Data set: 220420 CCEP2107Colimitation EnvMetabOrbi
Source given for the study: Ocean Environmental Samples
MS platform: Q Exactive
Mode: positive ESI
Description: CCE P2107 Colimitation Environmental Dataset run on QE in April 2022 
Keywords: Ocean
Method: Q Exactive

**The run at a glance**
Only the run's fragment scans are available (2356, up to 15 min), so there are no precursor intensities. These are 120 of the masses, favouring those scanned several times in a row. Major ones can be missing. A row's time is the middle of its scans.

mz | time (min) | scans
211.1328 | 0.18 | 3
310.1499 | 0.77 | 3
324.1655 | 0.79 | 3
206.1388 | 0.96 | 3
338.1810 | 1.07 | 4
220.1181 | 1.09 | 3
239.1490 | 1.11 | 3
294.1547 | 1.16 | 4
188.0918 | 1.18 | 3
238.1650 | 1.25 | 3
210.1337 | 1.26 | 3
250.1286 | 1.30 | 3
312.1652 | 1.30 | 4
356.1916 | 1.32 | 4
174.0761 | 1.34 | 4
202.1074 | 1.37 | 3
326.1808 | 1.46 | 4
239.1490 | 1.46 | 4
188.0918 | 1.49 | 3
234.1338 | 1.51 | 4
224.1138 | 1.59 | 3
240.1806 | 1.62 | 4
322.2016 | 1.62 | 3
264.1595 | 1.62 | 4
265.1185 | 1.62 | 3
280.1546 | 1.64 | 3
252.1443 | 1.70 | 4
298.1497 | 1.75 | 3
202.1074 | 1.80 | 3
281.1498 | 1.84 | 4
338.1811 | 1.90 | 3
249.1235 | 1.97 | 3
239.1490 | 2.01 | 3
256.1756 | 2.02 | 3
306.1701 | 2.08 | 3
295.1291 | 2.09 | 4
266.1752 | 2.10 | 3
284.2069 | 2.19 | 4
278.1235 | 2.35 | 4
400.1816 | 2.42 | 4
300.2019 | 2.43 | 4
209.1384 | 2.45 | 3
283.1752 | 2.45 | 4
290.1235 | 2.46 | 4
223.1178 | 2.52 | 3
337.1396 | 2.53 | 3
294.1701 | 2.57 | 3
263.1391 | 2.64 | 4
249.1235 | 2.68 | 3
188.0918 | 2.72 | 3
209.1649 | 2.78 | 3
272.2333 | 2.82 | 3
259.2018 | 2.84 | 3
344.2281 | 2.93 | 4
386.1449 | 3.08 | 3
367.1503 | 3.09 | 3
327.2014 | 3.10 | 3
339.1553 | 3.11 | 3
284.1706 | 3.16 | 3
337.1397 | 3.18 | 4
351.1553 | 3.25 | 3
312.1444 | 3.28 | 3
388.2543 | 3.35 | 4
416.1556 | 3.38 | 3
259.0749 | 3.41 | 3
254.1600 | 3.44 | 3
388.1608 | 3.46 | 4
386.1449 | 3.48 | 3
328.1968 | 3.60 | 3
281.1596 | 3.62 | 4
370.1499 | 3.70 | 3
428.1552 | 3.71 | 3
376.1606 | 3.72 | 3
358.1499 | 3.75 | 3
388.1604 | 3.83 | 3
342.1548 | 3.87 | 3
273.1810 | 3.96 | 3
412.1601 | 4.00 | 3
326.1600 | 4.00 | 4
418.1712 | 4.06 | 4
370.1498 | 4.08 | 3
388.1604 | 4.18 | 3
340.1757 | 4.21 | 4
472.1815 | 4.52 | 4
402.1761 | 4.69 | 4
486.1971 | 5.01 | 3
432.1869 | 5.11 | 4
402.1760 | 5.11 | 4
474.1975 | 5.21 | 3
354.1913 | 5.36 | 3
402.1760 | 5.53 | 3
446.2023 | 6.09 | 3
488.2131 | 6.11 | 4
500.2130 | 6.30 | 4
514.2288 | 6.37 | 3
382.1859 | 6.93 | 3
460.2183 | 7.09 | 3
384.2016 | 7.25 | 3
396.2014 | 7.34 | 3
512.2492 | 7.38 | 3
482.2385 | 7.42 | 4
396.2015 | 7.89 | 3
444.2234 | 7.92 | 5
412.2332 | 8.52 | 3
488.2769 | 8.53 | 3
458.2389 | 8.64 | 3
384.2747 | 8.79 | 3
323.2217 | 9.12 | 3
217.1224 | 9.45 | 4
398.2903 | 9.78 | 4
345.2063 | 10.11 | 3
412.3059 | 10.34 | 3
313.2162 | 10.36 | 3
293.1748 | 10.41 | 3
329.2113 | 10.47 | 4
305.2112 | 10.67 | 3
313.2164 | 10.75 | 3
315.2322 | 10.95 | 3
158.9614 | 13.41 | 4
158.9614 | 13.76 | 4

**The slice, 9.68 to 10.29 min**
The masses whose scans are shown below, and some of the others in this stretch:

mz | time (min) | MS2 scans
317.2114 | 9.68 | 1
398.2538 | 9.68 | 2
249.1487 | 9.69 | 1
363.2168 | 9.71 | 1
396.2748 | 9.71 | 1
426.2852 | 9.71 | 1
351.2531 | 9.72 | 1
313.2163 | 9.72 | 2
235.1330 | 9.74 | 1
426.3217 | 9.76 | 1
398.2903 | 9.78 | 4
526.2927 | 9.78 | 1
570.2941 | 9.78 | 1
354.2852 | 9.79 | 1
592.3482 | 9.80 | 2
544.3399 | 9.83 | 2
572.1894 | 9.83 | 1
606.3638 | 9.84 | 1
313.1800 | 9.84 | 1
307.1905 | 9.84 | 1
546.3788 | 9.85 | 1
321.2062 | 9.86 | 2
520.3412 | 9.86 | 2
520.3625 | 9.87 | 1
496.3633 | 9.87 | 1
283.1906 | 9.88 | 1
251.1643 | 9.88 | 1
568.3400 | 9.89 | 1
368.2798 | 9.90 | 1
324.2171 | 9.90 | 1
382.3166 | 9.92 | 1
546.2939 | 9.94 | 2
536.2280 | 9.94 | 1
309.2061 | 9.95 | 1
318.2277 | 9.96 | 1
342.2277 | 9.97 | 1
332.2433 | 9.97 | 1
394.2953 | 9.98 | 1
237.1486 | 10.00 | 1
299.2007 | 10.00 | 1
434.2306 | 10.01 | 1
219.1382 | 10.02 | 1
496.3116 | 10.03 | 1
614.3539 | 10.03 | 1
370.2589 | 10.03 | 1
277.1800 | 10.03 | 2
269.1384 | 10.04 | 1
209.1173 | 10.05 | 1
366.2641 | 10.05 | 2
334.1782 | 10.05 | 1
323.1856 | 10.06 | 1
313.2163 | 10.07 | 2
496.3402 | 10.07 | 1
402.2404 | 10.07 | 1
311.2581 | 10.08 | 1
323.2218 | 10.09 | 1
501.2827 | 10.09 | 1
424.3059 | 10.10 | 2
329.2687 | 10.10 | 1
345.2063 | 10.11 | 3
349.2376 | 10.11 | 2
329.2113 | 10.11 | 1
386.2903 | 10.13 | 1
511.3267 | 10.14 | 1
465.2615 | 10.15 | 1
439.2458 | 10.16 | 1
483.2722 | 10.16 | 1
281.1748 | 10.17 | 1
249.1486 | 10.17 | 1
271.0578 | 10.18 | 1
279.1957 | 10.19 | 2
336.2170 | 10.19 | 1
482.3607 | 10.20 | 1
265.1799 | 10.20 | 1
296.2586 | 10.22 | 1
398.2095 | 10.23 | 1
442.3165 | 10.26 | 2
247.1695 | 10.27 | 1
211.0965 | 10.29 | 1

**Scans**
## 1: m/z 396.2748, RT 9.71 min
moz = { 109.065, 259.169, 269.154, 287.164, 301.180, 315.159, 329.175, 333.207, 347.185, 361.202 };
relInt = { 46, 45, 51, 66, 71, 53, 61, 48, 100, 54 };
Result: Likely formula C22H34O5 ([M+NH4]+, ion C22H38NO5+). A better scan would help confirm this. Estimated probability 0.91.
Peak formulas, by exact mass:
- 333.207 C20H29O4+
- 301.180 C19H25O3+
- 109.065 C7H9O+

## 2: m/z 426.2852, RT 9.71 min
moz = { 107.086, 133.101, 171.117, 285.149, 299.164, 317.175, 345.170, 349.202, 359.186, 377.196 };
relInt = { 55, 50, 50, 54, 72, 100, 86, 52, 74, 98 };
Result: Likely formula C23H36O6 ([M+NH4]+, ion C23H40NO6+). Estimated probability 0.96.
Peak formulas, by exact mass:
- 349.202 C20H29O5+
- 171.117 C13H15+
- 133.101 C10H13+
- 107.086 C8H11+

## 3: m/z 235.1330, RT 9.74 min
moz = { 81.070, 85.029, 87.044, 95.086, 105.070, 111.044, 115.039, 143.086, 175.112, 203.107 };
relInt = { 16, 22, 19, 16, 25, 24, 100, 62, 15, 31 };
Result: The ion is C14H19O3+. Estimated probability 1.00.
Peak formulas, by exact mass:
- 203.107 C13H15O2+ (loss of CH4O)
- 175.112 C12H15O+ (loss of C2H4O2)
- 143.086 C11H11+ (loss of C3H8O3)
- 115.039 C5H7O3+
- 111.044 C6H7O2+
- 105.070 C8H9+
- 95.086 C7H11+
- 87.044 C4H7O2+
- 85.029 C4H5O2+
- 81.070 C6H9+

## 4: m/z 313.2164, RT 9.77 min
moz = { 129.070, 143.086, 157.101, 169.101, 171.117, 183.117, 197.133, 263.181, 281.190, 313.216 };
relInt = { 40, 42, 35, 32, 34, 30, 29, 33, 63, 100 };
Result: The ion is C21H29O2+. Estimated probability 1.00.
Peak formulas, by exact mass:
- 313.216 precursor
- 281.190 C20H25O+ (loss of CH4O)
- 197.133 C15H17+
- 183.117 C14H15+
- 171.117 C13H15+
- 169.101 C13H13+
- 157.101 C12H13+
- 143.086 C11H11+
- 129.070 C10H9+

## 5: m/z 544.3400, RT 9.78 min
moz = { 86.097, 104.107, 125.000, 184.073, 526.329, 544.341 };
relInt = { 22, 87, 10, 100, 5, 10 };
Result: Fragments are those of a lysophosphatidylcholine. Mass fits LPC 20:4, C28H50NO7P, as [M+H]+.
Peak formulas, by exact mass:
- 544.341 precursor
- 526.329 C28H49NO6P+ (loss of H2O)
- 184.073 C5H15NO4P+
- 125.000 C2H6O4P+
- 104.107 C5H14NO+
- 86.097 C5H12N+

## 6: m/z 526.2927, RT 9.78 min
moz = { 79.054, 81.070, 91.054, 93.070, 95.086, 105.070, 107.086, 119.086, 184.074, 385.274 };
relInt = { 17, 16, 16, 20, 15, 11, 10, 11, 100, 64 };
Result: The ion is C27H45NO7P+. Estimated probability 0.99. Likely class: Glycerophospholipids.
Peak formulas, by exact mass:
- 385.274 C25H37O3+
- 184.074 C5H15NO4P+
- 119.086 C9H11+
- 107.086 C8H11+
- 105.070 C8H9+
- 95.086 C7H11+
- 93.070 C7H9+
- 91.054 C7H7+
- 81.070 C6H9+
- 79.054 C6H7+

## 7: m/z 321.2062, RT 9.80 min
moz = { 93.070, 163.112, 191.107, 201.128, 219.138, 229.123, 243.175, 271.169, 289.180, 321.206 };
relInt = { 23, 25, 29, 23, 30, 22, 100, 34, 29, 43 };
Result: Likely formula C19H28O4 ([M+H]+, ion C19H29O4+). Estimated probability 0.83.
Peak formulas, by exact mass:
- 321.206 precursor
- 289.180 C18H25O3+ (loss of CH4O)
- 271.169 C18H23O2+
- 243.175 C17H23O+ (loss of C2H6O3)
- 219.138 C14H19O2+
- 201.128 C14H17O+
- 191.107 C12H15O2+
- 163.112 C11H15O+
- 93.070 C7H9+

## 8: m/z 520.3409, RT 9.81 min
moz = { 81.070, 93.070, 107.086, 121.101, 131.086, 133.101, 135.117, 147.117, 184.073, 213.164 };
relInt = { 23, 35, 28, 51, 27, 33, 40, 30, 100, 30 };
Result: Level 3: LPC 18:2 | C26H50NO7P | [M+H]+. The chain is known only by its carbons and double bonds.
Peak formulas, by exact mass:
- 213.164 C16H21+
- 184.073 C5H15NO4P+
- 147.117 C11H15+
- 135.117 C10H15+
- 133.101 C10H13+
- 131.086 C10H11+
- 121.101 C9H13+
- 107.086 C8H11+
- 93.070 C7H9+
- 81.070 C6H9+

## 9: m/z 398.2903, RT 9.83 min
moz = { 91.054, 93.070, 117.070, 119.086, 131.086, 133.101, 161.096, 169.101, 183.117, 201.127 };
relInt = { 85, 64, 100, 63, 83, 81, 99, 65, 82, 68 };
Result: The ion is C22H40NO5+. Estimated probability 1.00.
Peak formulas, by exact mass:
- 201.127 C14H17O+
- 183.117 C14H15+
- 169.101 C13H13+
- 161.096 C11H13O+
- 133.101 C10H13+
- 131.086 C10H11+
- 119.086 C9H11+
- 117.070 C9H9+
- 93.070 C7H9+
- 91.054 C7H7+

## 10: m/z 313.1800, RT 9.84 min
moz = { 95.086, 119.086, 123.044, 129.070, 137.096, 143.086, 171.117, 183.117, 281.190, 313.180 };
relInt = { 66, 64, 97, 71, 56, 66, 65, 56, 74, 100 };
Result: The ion is C20H25O3+. Estimated probability 0.99.
Peak formulas, by exact mass:
- 313.180 precursor
- 183.117 C14H15+
- 171.117 C13H15+
- 143.086 C11H11+
- 137.096 C9H13O+
- 129.070 C10H9+
- 123.044 C7H7O2+
- 119.086 C9H11+
- 95.086 C7H11+

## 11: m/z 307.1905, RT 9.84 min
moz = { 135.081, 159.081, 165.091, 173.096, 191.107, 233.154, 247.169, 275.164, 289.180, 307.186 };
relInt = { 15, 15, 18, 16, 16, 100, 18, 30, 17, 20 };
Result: The ion is C18H27O4+. Estimated probability 1.00.
Peak formulas, by exact mass:
- 289.180 C18H25O3+ (loss of H2O)
- 275.164 C17H23O3+ (loss of CH4O)
- 247.169 C16H23O2+ (loss of C2H4O2)
- 233.154 C15H21O2+ (loss of C3H6O2)
- 191.107 C12H15O2+
- 173.096 C12H13O+
- 165.091 C10H13O2+
- 159.081 C11H11O+
- 135.081 C9H11O+

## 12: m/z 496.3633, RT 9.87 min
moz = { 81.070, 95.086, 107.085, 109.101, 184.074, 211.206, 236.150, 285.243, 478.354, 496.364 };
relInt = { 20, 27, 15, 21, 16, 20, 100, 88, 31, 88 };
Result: Level 3: LDGTS 18:3 | C28H49NO6 | [M+H]+. The chain is known only by its carbons and double bonds.
Peak formulas, by exact mass:
- 496.364 precursor
- 478.354 C28H48NO5+ (loss of H2O)
- 285.243 C17H33O3+
- 236.150 C10H22NO5+
- 211.206 C14H27O+
- 109.101 C8H13+
- 107.085 C8H11+
- 95.086 C7H11+
- 81.070 C6H9+

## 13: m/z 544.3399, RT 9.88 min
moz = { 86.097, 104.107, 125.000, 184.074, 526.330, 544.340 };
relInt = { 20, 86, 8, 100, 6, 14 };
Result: LPC 20:4, C28H50NO7P, [M+H]+; lysophosphatidylcholine by its class-specific fragments. The chain is known only by its carbons and double bonds.
Peak formulas, by exact mass:
- 544.340 precursor
- 526.330 C28H49NO6P+ (loss of H2O)
- 184.074 C5H15NO4P+
- 125.000 C2H6O4P+
- 104.107 C5H14NO+
- 86.097 C5H12N+

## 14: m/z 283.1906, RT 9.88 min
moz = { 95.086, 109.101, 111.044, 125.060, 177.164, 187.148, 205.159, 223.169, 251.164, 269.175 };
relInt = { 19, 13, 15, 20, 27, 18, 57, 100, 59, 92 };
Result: Likely formula C16H26O4 ([M+H]+, ion C16H27O4+). Estimated probability 0.97.
Peak formulas, by exact mass:
- 269.175 C15H25O4+ (loss of CH2)
- 251.164 C15H23O3+ (loss of CH4O)
- 223.169 C14H23O2+ (loss of C2H4O2)
- 205.159 C14H21O+ (loss of C2H6O3)
- 187.148 C14H19+
- 177.164 C13H21+
- 125.060 C7H9O2+
- 111.044 C6H7O2+
- 109.101 C8H13+
- 95.086 C7H11+

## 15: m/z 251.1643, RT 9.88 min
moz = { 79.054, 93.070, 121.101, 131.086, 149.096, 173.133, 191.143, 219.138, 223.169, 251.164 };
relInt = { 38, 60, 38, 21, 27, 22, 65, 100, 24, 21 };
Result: The ion is C15H23O3+. Estimated probability 1.00.
Peak formulas, by exact mass:
- 251.164 precursor
- 223.169 C14H23O2+ (loss of CO)
- 219.138 C14H19O2+ (loss of CH4O)
- 191.143 C13H19O+ (loss of C2H4O2)
- 173.133 C13H17+ (loss of C2H6O3)
- 149.096 C10H13O+
- 131.086 C10H11+
- 121.101 C9H13+
- 93.070 C7H9+
- 79.054 C6H7+

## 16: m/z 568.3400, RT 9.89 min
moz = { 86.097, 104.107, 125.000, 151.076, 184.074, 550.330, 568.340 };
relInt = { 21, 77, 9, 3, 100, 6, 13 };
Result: lysophosphatidylcholine; LPC 22:6; C30H50NO7P; [M+H]+.
Peak formulas, by exact mass:
- 568.340 precursor
- 550.330 C30H49NO6P+ (loss of H2O)
- 184.074 C5H15NO4P+
- 125.000 C2H6O4P+
- 104.107 C5H14NO+
- 86.097 C5H12N+

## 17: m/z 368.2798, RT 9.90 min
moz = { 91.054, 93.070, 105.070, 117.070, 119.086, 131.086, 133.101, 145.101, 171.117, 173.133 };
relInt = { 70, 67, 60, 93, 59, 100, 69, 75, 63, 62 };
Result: The ion is C21H38NO4+. Estimated probability 1.00.
Peak formulas, by exact mass:
- 173.133 C13H17+
- 171.117 C13H15+
- 145.101 C11H13+
- 133.101 C10H13+
- 131.086 C10H11+
- 119.086 C9H11+
- 117.070 C9H9+
- 105.070 C8H9+
- 93.070 C7H9+
- 91.054 C7H7+

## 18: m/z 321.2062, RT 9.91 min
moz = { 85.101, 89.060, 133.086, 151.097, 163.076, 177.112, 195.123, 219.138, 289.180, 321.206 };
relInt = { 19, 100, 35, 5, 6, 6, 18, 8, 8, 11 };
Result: Likely formula C19H28O4 ([M+H]+, ion C19H29O4+). Estimated probability 0.93.
Peak formulas, by exact mass:
- 321.206 precursor
- 289.180 C18H25O3+ (loss of CH4O)
- 219.138 C14H19O2+
- 163.076 C10H11O2+
- 151.097 C6H15O4+
- 85.101 C6H13+

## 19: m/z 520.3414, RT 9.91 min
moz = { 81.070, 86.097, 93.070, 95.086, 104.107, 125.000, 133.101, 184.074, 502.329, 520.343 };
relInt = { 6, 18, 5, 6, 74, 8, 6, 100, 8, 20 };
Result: Fragments are those of a lysophosphatidylcholine. Mass fits LPC 18:2, C26H50NO7P, as [M+H]+.
Peak formulas, by exact mass:
- 520.343 precursor
- 502.329 C26H49NO6P+ (loss of H2O)
- 184.074 C5H15NO4P+
- 133.101 C10H13+
- 125.000 C2H6O4P+
- 104.107 C5H14NO+
- 95.086 C7H11+
- 93.070 C7H9+
- 86.097 C5H12N+
- 81.070 C6H9+

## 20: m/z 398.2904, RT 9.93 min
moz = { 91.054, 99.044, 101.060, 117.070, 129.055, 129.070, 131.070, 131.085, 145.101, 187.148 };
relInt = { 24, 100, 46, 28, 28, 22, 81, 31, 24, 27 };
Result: The ion is C22H40NO5+. Estimated probability 1.00. Likely class: Fatty Acyls.
Peak formulas, by exact mass:
- 187.148 C14H19+
- 145.101 C11H13+
- 131.085 C10H11+
- 131.070 C6H11O3+
- 129.070 C10H9+
- 129.055 C6H9O3+
- 117.070 C9H9+
- 101.060 C5H9O2+
- 99.044 C5H7O2+
- 91.054 C7H7+

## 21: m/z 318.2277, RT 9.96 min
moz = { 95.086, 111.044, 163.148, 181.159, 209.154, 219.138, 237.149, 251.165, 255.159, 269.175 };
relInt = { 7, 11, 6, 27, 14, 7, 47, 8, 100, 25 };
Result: The ion is C16H32NO5+. Estimated probability 0.99.
Peak formulas, by exact mass:
- 269.175 C15H25O4+
- 255.159 C14H23O4+
- 251.165 C15H23O3+
- 237.149 C14H21O3+
- 219.138 C14H19O2+
- 209.154 C13H21O2+
- 181.159 C12H21O+
- 163.148 C12H19+
- 111.044 C6H7O2+
- 95.086 C7H11+

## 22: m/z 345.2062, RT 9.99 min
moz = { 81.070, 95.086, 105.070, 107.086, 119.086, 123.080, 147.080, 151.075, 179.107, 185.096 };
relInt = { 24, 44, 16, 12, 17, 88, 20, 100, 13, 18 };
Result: The ion is C21H29O4+. Estimated probability 1.00.
Peak formulas, by exact mass:
- 185.096 C13H13O+
- 179.107 C11H15O2+
- 151.075 C9H11O2+
- 147.080 C10H11O+
- 123.080 C8H11O+
- 119.086 C9H11+
- 107.086 C8H11+
- 105.070 C8H9+
- 95.086 C7H11+
- 81.070 C6H9+

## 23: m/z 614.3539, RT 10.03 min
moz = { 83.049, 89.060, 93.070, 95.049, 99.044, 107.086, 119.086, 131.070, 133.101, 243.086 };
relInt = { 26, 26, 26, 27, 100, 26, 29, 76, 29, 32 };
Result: Likely formula C31H48O11 ([M+NH4]+, ion C31H52NO11+). Estimated probability 0.91.
Peak formulas, by exact mass:
- 243.086 C11H15O6+
- 133.101 C10H13+
- 131.070 C6H11O3+
- 119.086 C9H11+
- 107.086 C8H11+
- 99.044 C5H7O2+
- 95.049 C6H7O+
- 93.070 C7H9+
- 89.060 C4H9O2+
- 83.049 C5H7O+

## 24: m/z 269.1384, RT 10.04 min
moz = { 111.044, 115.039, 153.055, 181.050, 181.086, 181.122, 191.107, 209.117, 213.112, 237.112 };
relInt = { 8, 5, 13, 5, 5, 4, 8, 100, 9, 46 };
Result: The ion is C14H21O5+. Estimated probability 1.00.
Peak formulas, by exact mass:
- 237.112 C13H17O4+ (loss of CH4O)
- 213.112 C11H17O4+ (loss of C3H4O)
- 209.117 C12H17O3+ (loss of C2H4O2)
- 191.107 C12H15O2+ (loss of C2H6O3)
- 181.122 C11H17O2+ (loss of C3H4O3)
- 181.086 C10H13O3+ (loss of C4H8O2)
- 181.050 C9H9O4+ (loss of C5H12O)
- 153.055 C8H9O3+
- 115.039 C5H7O3+
- 111.044 C6H7O2+

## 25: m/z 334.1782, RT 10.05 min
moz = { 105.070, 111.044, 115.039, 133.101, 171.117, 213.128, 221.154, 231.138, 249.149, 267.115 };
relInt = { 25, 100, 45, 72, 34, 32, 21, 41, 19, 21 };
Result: Tentative formulas, best first: C15H29NO5P+ 0.65. The first would be C15H28NO5P as [M+H]+. Assuming C15H29NO5P+: assigned product ions: 267.115 C14H20O3P+, 231.138 C15H19O2+, 221.154 C14H21O2+, 171.117 C13H15+, 133.101 C10H13+, 111.044 C6H7O2+, 105.070 C8H9+.

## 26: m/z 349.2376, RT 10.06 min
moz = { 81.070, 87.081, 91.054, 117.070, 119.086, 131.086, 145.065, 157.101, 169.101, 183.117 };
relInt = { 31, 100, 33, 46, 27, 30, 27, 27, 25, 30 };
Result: Likely formula C21H32O4 ([M+H]+, ion C21H33O4+). Estimated probability 0.88.
Peak formulas, by exact mass:
- 183.117 C14H15+
- 169.101 C13H13+
- 157.101 C12H13+
- 145.065 C10H9O+
- 131.086 C10H11+
- 119.086 C9H11+
- 117.070 C9H9+
- 91.054 C7H7+
- 87.081 C5H11O+
- 81.070 C6H9+

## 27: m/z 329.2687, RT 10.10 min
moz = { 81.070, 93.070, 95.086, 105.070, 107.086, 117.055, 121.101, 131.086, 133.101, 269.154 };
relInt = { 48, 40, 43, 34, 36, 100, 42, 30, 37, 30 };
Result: Likely formula C19H36O4 ([M+H]+, ion C19H37O4+). Estimated probability 0.94.
Peak formulas, by exact mass:
- 133.101 C10H13+
- 131.086 C10H11+
- 121.101 C9H13+
- 117.055 C5H9O3+
- 107.086 C8H11+
- 105.070 C8H9+
- 95.086 C7H11+
- 93.070 C7H9+
- 81.070 C6H9+

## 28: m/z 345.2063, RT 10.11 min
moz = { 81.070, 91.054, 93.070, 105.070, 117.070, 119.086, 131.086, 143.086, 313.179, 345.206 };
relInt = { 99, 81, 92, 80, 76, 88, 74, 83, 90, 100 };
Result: The ion is C21H29O4+. Estimated probability 1.00.
Peak formulas, by exact mass:
- 345.206 precursor
- 313.179 C20H25O3+ (loss of CH4O)
- 143.086 C11H11+
- 131.086 C10H11+
- 119.086 C9H11+
- 117.070 C9H9+
- 105.070 C8H9+
- 93.070 C7H9+
- 91.054 C7H7+
- 81.070 C6H9+

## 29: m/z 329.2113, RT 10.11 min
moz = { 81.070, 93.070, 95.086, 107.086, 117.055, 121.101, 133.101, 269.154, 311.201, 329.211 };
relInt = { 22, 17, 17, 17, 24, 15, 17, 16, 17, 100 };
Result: The ion is C21H29O3+. Estimated probability 1.00.
Peak formulas, by exact mass:
- 329.211 precursor
- 311.201 C21H27O2+ (loss of H2O)
- 269.154 C18H21O2+ (loss of C3H8O)
- 133.101 C10H13+
- 121.101 C9H13+
- 117.055 C5H9O3+
- 107.086 C8H11+
- 95.086 C7H11+
- 93.070 C7H9+
- 81.070 C6H9+

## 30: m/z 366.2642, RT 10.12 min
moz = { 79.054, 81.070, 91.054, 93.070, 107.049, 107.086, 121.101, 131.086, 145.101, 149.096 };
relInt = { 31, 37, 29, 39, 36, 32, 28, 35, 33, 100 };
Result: Appears at about the same time as scan 26, and the two masses fit one molecule, C21H32O4, as [M+H]+ there and [M+NH4]+ here. The ion is then C21H36NO4+.
Peak formulas, by exact mass:
- 149.096 C10H13O+
- 145.101 C11H13+
- 131.086 C10H11+
- 121.101 C9H13+
- 107.086 C8H11+
- 107.049 C7H7O+
- 93.070 C7H9+
- 91.054 C7H7+
- 79.054 C6H7+

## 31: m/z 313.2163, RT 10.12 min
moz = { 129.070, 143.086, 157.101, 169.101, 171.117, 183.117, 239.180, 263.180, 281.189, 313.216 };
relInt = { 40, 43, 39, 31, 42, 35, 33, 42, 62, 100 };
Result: Elutes with scan 26, and together they fit one molecule, C21H32O4, as [M+H]+ there and [M+H-2H2O]+ here. The ion is then C21H29O2+.
Peak formulas, by exact mass:
- 313.216 precursor
- 281.189 C20H25O+ (loss of CH4O)
- 263.180 C20H23+
- 239.180 C18H23+ (loss of C3H6O2)
- 183.117 C14H15+
- 171.117 C13H15+
- 169.101 C13H13+
- 157.101 C12H13+
- 143.086 C11H11+
- 129.070 C10H9+

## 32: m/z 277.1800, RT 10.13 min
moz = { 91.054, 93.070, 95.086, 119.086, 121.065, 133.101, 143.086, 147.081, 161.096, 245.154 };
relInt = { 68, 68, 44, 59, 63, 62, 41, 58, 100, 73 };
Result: The ion is C17H25O3+. Estimated probability 1.00.
Peak formulas, by exact mass:
- 245.154 C16H21O2+ (loss of CH4O)
- 161.096 C11H13O+
- 147.081 C10H11O+
- 143.086 C11H11+
- 133.101 C10H13+
- 121.065 C8H9O+
- 119.086 C9H11+
- 95.086 C7H11+
- 93.070 C7H9+
- 91.054 C7H7+

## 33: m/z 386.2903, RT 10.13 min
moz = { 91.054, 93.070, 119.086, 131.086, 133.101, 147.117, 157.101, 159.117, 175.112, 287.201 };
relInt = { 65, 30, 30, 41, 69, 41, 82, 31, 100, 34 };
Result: The ion is C21H40NO5+. Estimated probability 0.98.
Peak formulas, by exact mass:
- 287.201 C19H27O2+
- 175.112 C12H15O+
- 159.117 C12H15+
- 157.101 C12H13+
- 147.117 C11H15+
- 133.101 C10H13+
- 131.086 C10H11+
- 119.086 C9H11+
- 93.070 C7H9+
- 91.054 C7H7+

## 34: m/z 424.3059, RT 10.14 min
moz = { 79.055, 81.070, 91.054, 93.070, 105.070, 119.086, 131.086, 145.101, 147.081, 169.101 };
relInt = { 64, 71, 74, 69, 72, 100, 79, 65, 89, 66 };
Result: Likely formula C24H38O5 ([M+NH4]+, ion C24H42NO5+). Estimated probability 0.94.
Peak formulas, by exact mass:
- 169.101 C13H13+
- 147.081 C10H11O+
- 145.101 C11H13+
- 131.086 C10H11+
- 119.086 C9H11+
- 105.070 C8H9+
- 93.070 C7H9+
- 91.054 C7H7+
- 81.070 C6H9+
- 79.055 C6H7+

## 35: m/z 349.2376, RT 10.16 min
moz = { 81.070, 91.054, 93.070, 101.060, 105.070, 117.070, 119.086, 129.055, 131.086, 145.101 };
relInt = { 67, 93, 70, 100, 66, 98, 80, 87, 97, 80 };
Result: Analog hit: FA 20:4;O | [M+H-H2O]+ | delta +46.0055 | +CH2O2. Ion formula C21H33O4+. Treat the relationship as a lead only.
Peak formulas, by exact mass:
- 145.101 C11H13+
- 131.086 C10H11+
- 119.086 C9H11+
- 117.070 C9H9+
- 105.070 C8H9+
- 101.060 C5H9O2+
- 93.070 C7H9+
- 91.054 C7H7+
- 81.070 C6H9+

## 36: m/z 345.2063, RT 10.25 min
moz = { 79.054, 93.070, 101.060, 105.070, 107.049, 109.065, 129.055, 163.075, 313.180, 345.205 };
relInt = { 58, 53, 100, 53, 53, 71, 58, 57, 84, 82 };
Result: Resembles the [M+H]+ spectrum of Plomestane (C#CCC12CCC(=O)C=C1CCC1C3CCC(=O)C3(C)CCC12, m/z 311.2006); the precursor differs by +H2O2. That gives C21H28O4 ([M+H]+). The link is tentative.
Peak formulas, by exact mass:
- 345.205 precursor
- 163.075 C10H11O2+
- 129.055 C6H9O3+
- 109.065 C7H9O+
- 107.049 C7H7O+
- 105.070 C8H9+
- 101.060 C5H9O2+
- 93.070 C7H9+
- 79.054 C6H7+

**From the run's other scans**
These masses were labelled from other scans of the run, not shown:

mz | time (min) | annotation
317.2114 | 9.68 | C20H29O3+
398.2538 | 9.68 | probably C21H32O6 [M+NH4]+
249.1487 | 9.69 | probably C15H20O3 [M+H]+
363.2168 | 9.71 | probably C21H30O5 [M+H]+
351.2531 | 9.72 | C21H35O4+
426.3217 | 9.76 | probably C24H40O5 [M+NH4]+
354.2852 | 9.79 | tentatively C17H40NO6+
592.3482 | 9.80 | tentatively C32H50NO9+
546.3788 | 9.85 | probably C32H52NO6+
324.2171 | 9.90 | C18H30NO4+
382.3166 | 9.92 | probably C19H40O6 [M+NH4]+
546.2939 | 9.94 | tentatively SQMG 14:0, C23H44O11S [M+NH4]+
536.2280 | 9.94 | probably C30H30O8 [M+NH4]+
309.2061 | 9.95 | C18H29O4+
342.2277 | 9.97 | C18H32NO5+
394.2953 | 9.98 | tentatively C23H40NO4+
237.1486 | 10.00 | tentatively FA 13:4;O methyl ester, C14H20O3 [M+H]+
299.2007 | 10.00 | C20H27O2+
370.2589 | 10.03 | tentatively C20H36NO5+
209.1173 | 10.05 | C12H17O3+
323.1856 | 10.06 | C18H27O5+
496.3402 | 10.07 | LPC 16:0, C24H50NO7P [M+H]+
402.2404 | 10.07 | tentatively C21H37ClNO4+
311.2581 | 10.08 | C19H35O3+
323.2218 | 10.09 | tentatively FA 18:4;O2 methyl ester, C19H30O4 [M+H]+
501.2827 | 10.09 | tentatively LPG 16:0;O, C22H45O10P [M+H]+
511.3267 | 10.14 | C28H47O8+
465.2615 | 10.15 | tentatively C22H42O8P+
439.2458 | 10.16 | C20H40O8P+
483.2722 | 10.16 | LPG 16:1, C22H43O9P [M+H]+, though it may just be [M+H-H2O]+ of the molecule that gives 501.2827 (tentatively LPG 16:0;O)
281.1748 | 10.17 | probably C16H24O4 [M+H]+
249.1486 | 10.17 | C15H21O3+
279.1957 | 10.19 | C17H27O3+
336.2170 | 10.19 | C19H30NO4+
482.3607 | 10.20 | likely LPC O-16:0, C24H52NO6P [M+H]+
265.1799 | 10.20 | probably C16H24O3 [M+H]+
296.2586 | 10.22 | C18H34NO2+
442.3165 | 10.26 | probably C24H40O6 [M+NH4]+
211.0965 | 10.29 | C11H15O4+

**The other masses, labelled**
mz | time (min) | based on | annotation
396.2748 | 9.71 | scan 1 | probably C22H34O5 [M+NH4]+
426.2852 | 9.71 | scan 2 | probably C23H36O6 [M+NH4]+
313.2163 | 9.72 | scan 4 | C21H29O2+
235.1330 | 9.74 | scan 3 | C14H19O3+
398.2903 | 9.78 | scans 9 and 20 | C22H40NO5+
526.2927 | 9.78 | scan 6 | C27H45NO7P+
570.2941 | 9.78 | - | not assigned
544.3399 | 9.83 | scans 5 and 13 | LPC 20:4, C28H50NO7P [M+H]+
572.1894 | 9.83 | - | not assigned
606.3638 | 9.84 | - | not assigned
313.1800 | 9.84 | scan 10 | C20H25O3+
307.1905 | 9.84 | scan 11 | C18H27O4+
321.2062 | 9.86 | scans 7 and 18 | probably C19H28O4 [M+H]+
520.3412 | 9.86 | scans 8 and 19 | LPC 18:2, C26H50NO7P [M+H]+
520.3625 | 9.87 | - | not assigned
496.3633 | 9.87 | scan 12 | LDGTS 18:3, C28H49NO6 [M+H]+
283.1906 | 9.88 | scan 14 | probably C16H26O4 [M+H]+
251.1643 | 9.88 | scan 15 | C15H23O3+
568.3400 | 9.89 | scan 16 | LPC 22:6, C30H50NO7P [M+H]+
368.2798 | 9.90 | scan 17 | C21H38NO4+
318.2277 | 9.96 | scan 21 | C16H32NO5+
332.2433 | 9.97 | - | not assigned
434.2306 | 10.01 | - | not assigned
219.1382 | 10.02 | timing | probably [M+H-H2O]+ of the molecule that gives 237.1486 (tentatively FA 13:4;O methyl ester)
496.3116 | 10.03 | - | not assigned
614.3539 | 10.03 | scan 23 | probably C31H48O11 [M+NH4]+
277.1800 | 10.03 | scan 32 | C17H25O3+
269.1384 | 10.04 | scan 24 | C14H21O5+
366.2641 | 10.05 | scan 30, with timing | probably [M+NH4]+ of the molecule that gives 349.2376 (C21H32O4)
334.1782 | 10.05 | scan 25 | not assigned
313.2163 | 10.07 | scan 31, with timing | probably [M+H-2H2O]+ of the molecule that gives 349.2376 (C21H32O4)
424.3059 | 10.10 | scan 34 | probably C24H38O5 [M+NH4]+
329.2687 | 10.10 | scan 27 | probably C19H36O4 [M+H]+
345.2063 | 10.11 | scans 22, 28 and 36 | probably C21H28O4 [M+H]+
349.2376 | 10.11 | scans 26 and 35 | probably C21H32O4 [M+H]+
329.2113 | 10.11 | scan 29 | C21H29O3+
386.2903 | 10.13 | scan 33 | C21H40NO5+
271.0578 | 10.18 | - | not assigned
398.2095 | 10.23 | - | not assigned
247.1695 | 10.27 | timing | probably [M+H-H2O]+ of the molecule that gives 265.1799 (C16H24O3)

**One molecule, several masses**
- At 10.00 min, 2 masses probably come from one molecule, tentatively FA 13:4;O methyl ester (C14H20O3): 237.1486 [M+H]+ and 219.1382 [M+H-H2O]+.
- At 10.11 min, 3 masses probably come from one molecule, C21H32O4: 349.2376 [M+H]+, 366.2641 [M+NH4]+ and 313.2163 [M+H-2H2O]+.
- At 10.20 min, 2 masses probably come from one molecule, C16H24O3: 265.1799 [M+H]+ and 247.1695 [M+H-H2O]+.